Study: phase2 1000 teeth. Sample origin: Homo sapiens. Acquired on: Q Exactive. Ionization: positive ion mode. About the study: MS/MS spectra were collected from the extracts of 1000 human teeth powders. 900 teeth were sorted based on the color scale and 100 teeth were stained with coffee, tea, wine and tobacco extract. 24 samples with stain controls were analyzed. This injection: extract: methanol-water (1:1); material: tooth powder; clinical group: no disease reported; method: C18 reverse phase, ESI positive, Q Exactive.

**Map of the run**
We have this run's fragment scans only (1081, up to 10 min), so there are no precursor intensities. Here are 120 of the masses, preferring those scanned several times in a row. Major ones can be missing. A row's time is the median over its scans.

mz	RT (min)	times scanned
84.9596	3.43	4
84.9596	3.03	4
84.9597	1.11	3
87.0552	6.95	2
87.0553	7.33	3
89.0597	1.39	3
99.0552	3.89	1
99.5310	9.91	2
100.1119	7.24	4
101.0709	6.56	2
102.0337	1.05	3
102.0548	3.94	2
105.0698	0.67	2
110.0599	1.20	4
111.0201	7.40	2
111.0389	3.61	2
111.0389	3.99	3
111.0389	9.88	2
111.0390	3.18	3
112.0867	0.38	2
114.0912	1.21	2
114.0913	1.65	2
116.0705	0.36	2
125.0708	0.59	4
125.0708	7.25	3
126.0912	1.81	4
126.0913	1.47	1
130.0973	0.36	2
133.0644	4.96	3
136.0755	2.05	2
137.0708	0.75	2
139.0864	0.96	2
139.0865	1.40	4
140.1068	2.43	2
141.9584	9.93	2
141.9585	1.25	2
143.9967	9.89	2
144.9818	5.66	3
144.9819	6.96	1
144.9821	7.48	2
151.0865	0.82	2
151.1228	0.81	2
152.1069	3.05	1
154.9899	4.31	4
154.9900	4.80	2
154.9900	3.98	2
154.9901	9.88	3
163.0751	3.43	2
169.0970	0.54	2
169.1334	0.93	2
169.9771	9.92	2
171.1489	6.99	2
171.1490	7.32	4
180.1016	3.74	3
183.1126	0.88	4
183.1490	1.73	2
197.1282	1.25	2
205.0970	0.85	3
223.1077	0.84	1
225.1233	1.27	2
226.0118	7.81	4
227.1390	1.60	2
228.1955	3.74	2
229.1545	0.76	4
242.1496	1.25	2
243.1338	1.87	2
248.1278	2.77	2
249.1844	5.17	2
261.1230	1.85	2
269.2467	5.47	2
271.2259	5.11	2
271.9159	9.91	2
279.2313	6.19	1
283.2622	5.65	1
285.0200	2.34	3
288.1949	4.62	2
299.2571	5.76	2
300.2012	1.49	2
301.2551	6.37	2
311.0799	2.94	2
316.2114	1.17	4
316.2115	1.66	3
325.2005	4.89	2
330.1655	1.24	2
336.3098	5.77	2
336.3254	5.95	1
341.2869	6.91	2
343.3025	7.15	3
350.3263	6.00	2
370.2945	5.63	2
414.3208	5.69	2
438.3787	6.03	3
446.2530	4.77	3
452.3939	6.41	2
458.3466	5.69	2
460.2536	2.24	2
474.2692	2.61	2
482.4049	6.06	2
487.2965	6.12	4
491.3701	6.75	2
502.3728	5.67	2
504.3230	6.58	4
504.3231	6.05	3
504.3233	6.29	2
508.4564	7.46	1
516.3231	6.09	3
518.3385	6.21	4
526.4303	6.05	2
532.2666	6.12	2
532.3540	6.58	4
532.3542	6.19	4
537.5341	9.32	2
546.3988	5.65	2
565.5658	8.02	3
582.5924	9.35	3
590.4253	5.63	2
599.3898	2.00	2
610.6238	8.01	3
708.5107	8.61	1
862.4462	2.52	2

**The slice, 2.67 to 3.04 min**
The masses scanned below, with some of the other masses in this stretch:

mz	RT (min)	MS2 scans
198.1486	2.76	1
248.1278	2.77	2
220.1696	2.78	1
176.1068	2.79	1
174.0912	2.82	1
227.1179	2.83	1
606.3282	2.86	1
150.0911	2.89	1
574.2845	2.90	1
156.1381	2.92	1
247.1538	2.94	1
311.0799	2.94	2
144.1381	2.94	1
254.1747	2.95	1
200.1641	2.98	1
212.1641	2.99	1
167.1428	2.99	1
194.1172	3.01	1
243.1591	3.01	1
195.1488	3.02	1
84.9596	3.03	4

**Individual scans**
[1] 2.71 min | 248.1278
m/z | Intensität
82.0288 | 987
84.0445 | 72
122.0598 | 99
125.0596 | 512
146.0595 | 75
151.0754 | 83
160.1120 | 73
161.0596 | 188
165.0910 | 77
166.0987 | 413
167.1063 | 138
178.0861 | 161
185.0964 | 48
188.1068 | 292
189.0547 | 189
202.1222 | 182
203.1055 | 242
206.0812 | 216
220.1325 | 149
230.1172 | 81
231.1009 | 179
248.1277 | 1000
Likely formula C14H17NO3 ([M+H]+, ion C14H18NO3+).
Peak assignments: 248.1277 C14H18NO3+ (precursor); 231.1009 C14H15O3+ (loss of NH3); 230.1172 C14H16NO2+ (loss of H2O); 220.1325 C13H18NO2+ (loss of CO); 206.0812 C11H12NO3+ (loss of C3H6); 203.1055 C13H15O2+ (loss of CH3NO); 202.1222 C13H16NO+ (loss of CH2O2); 189.0547 C11H9O3+ (loss of C3H9N); 188.1068 C12H14NO+ (loss of C2H4O2); 185.0964 C13H13O+ (loss of CH5NO2); 178.0861 C10H12NO2+ (loss of C4H6O); 167.1063 C10H15O2+ (loss of C4H3NO); 166.0987 C10H14O2+•; 165.0910 C10H13O2+ (loss of C4H5NO); 161.0596 C10H9O2+ (loss of C4H9NO); 160.1120 C11H14N+ (loss of C3H4O3); 151.0754 C9H11O2+ (loss of C5H7NO); 146.0595 C9H8NO+; 125.0596 C7H9O2+; 122.0598 C7H8NO+; 84.0445 C4H6NO+; 82.0288 C4H4NO+

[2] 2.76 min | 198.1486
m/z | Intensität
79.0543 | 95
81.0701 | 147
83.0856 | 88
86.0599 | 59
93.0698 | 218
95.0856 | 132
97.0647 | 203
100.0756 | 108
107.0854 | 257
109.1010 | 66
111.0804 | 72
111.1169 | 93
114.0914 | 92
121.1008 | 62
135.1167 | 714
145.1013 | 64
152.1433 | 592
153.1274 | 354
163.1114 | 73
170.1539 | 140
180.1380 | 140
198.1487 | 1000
Composition C11H20NO2+; not identified further.
Peak assignments: 198.1487 C11H20NO2+ (precursor); 180.1380 C11H18NO+ (loss of H2O); 170.1539 C10H20NO+ (loss of CO); 163.1114 C11H15O+ (loss of H2O + NH3); 153.1274 C10H17O+ (loss of CH3NO); 152.1433 C10H18N+ (loss of CH2O2); 145.1013 C11H13+ (loss of 2 H2O + NH3); 135.1167 C10H15+ (loss of CH5NO2); 121.1008 C9H13+ (loss of C2H7NO2); 114.0914 C6H12NO+ (loss of C5H8O); 111.1169 C8H15+ (loss of C3H5NO2); 111.0804 C7H11O+ (loss of C4H9NO); 109.1010 C8H13+ (loss of C3H7NO2); 107.0854 C8H11+ (loss of C3H9NO2); 100.0756 C5H10NO+ (loss of C6H10O); 97.0647 C6H9O+; 95.0856 C7H11+; 93.0698 C7H9+; 86.0599 C4H8NO+; 83.0856 C6H11+; 81.0701 C6H9+; 79.0543 C6H7+

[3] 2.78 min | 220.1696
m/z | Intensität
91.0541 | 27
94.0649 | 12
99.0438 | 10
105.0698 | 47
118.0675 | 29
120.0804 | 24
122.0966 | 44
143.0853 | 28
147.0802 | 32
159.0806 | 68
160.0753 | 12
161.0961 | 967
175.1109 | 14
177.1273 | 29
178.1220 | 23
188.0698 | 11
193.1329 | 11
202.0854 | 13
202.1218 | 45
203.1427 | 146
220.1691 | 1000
Composition C14H22NO+; not identified further.
Peak assignments: 220.1691 C14H22NO+ (precursor); 203.1427 C14H19O+ (loss of NH3); 161.0961 C11H13O+ (loss of C3H9N); 122.0966 C8H12N+ (loss of C6H10O); 105.0698 C8H9+

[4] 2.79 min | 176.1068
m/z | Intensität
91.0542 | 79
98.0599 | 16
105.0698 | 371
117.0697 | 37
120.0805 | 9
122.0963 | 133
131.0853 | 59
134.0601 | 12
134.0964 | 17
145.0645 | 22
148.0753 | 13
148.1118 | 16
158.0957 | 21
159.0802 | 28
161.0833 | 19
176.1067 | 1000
[M+H]+, C11H13NO, C=CC(=O)NCCc1ccccc1, C3 1 N-Acyl 2-phenylethylamine [level 2] A positional isomer or stereoisomer could give the same spectrum.
Peak assignments: 176.1067 C11H14NO+ (precursor); 159.0802 C11H11O+ (loss of NH3); 158.0957 C11H12N+ (loss of H2O); 148.1118 C10H14N+ (loss of CO); 148.0753 C9H10NO+ (loss of C2H4); 145.0645 C10H9O+ (loss of CH5N); 134.0964 C9H12N+ (loss of C2H2O); 134.0601 C8H8NO+ (loss of C3H6); 131.0853 C10H11+ (loss of CH3NO); 122.0963 C8H12N+ from *NCCc1ccccc1; 120.0805 C8H10N+ from *NCCc1ccccc1; 117.0697 C9H9+ (loss of C2H5NO); 105.0698 C8H9+ from *CCc1ccccc1; 98.0599 C5H8NO+ from *CCNC(=O)C=C; 91.0542 C7H7+ benzyl/tropylium

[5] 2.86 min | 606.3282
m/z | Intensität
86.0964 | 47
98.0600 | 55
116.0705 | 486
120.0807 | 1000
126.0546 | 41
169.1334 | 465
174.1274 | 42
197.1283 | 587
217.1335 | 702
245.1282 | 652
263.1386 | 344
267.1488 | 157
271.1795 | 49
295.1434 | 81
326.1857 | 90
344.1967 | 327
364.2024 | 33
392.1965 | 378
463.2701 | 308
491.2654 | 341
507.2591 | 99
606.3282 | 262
Likely formula C33H43N5O6 ([M+H]+, ion C33H44N5O6+).
Peak assignments: 606.3282 C33H44N5O6+ (precursor); 507.2591 C28H35N4O5+ (loss of C5H9NO); 491.2654 C28H35N4O4+; 463.2701 C27H35N4O3+; 392.1965 C23H26N3O3+; 344.1967 C19H26N3O3+; 326.1857 C19H24N3O2+; 295.1434 C18H19N2O2+; 271.1795 C17H23N2O+; 267.1488 C17H19N2O+; 263.1386 C14H19N2O3+; 245.1282 C14H17N2O2+; 217.1335 C13H17N2O+; 197.1283 C10H17N2O2+; 174.1274 C12H16N+; 169.1334 C9H17N2O+; 126.0546 C6H8NO2+; 120.0807 C8H10N+; 116.0705 C5H10NO2+; 98.0600 C5H8NO+; 86.0964 C5H12N+
Possible structures for C33H43N5O6 [M+H]+ (probability): CC(C)C(N)C(=O)N1CCCC1C(=O)NC(Cc1ccccc1)C(=O)NC(Cc1ccccc1)C(=O)N1CCCC1C(=O)O (in silico), p=0.22; other, p=0.78

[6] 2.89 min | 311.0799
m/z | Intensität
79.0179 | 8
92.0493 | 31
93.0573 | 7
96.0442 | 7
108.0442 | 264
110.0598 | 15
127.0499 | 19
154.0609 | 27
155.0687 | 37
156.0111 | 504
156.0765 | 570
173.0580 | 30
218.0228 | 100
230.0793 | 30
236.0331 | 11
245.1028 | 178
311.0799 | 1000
Level 2: Sulfadimethoxine | C12H14N4O4S | [M+H]+ | COc1cc(NS(=O)(=O)c2ccc(N)cc2)nc(OC)n1 No standard was run, so an isomer is possible.
Peak assignments: 311.0799 C12H15N4O4S+ (precursor); 245.1028 C12H13N4O2+ (loss of H2O2S); 218.0228 C6H8N3O4S+ from *S(=O)(=O)Nc1cc(OC)nc(OC)n1; 156.0765 C6H10N3O2+ from *Nc1cc(OC)nc(OC)n1; 156.0111 C6H6NO2S+ from *S(=O)(=O)c1ccc(N)cc1; 154.0609 C6H8N3O2+ from *Nc1cc(OC)nc(OC)n1; 127.0499 C5H7N2O2+; 110.0598 C6H8NO+; 108.0442 C6H6NO+; 92.0493 C6H6N+ from *c1ccc(N)cc1

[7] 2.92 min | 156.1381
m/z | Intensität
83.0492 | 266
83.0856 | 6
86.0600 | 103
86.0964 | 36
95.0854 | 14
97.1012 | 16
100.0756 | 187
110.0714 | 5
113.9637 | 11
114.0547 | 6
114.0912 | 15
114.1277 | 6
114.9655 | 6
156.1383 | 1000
Likely formula C9H17NO ([M+H]+, ion C9H18NO+).
Peak assignments: 156.1383 C9H18NO+ (precursor); 114.0912 C6H12NO+ (loss of C3H6); 100.0756 C5H10NO+ (loss of C4H8); 97.1012 C7H13+ (loss of C2H5NO); 95.0854 C7H11+ (loss of C2H7NO); 86.0964 C5H12N+ (loss of C4H6O); 86.0600 C4H8NO+ (loss of C5H10); 83.0492 C5H7O+ (loss of C4H11N)
Possible structures for C9H17NO [M+H]+ (probability): 3-methyl-N-(2-methylpropyl)but-2-enamide, CC(C)=CC(=O)NCC(C)C, p=0.34; N-pentylbut-2-enamide, CC=CC(=O)NCCCCC, p=0.13; other, p=0.53

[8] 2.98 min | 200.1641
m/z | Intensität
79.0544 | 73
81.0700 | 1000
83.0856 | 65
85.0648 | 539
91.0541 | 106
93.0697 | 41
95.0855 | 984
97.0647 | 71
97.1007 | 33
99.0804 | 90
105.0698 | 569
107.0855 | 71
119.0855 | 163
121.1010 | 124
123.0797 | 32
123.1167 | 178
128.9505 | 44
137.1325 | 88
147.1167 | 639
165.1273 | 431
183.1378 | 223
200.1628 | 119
Composition C11H22NO2+; not identified further.
Peak assignments: 200.1628 C11H22NO2+ (precursor); 183.1378 C11H19O2+ (loss of NH3); 165.1273 C11H17O+ (loss of H2O + NH3); 147.1167 C11H15+ (loss of 2 H2O + NH3); 137.1325 C10H17+ (loss of CH5NO2); 123.1167 C9H15+ (loss of C2H7NO2); 121.1010 C9H13+; 119.0855 C9H11+; 107.0855 C8H11+; 105.0698 C8H9+; 99.0804 C6H11O+; 97.0647 C6H9O+; 95.0855 C7H11+; 93.0697 C7H9+; 91.0541 C7H7+; 85.0648 C5H9O+; 83.0856 C6H11+; 81.0700 C6H9+; 79.0544 C6H7+

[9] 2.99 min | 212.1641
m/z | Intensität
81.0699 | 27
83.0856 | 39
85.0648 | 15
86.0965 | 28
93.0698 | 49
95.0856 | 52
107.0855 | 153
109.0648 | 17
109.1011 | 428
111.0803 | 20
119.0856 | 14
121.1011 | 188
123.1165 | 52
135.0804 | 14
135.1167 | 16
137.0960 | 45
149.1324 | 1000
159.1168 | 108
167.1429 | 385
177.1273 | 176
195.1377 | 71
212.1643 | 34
Composition C12H22NO2+; not identified further.
Peak assignments: 212.1643 C12H22NO2+ (precursor); 195.1377 C12H19O2+ (loss of NH3); 177.1273 C12H17O+ (loss of H2O + NH3); 167.1429 C11H19O+ (loss of CH3NO); 159.1168 C12H15+ (loss of 2 H2O + NH3); 149.1324 C11H17+ (loss of CH5NO2); 137.0960 C9H13O+ (loss of C3H9NO); 123.1165 C9H15+ (loss of C3H7NO2); 121.1011 C9H13+ (loss of C3H9NO2); 109.1011 C8H13+; 107.0855 C8H11+; 95.0856 C7H11+; 93.0698 C7H9+

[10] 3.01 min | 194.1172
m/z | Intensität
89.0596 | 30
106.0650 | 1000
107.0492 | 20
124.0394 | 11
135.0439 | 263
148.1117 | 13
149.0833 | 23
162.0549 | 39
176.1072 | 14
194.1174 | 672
Likely formula C11H15NO2 ([M+H]+, ion C11H16NO2+).
Peak assignments: 194.1174 C11H16NO2+ (precursor); 135.0439 C8H7O2+ (loss of C3H9N); 106.0650 C7H8N+ (loss of C4H8O2)
Possible structures for C11H15NO2 [M+H]+ (probability): ethyl 3-(4-aminophenyl)propanoate, CCOC(=O)CCc1ccc(N)cc1, p=0.12; other, p=0.88

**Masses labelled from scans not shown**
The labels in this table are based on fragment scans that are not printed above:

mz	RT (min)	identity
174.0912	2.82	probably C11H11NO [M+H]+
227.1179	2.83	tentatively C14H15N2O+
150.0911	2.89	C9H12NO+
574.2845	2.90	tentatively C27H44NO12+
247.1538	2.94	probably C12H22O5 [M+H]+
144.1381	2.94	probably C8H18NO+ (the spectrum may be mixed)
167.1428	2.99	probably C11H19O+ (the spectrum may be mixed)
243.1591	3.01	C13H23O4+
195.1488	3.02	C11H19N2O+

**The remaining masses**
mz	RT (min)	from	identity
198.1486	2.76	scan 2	C11H20NO2+
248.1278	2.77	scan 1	probably C14H17NO3 [M+H]+
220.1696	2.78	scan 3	C14H22NO+
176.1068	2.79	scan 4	putatively C3 1 N-Acyl 2-phenylethylamine, C11H13NO [M+H]+
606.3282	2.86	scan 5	probably C33H43N5O6 [M+H]+
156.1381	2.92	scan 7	probably C9H17NO [M+H]+
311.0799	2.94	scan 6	putatively Sulfadimethoxine, C12H14N4O4S [M+H]+, often an added standard
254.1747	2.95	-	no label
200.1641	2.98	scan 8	C11H22NO2+
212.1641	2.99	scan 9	C12H22NO2+
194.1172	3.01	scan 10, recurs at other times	probably C11H15NO2 [M+H]+ (perhaps background, or a peak's tail)
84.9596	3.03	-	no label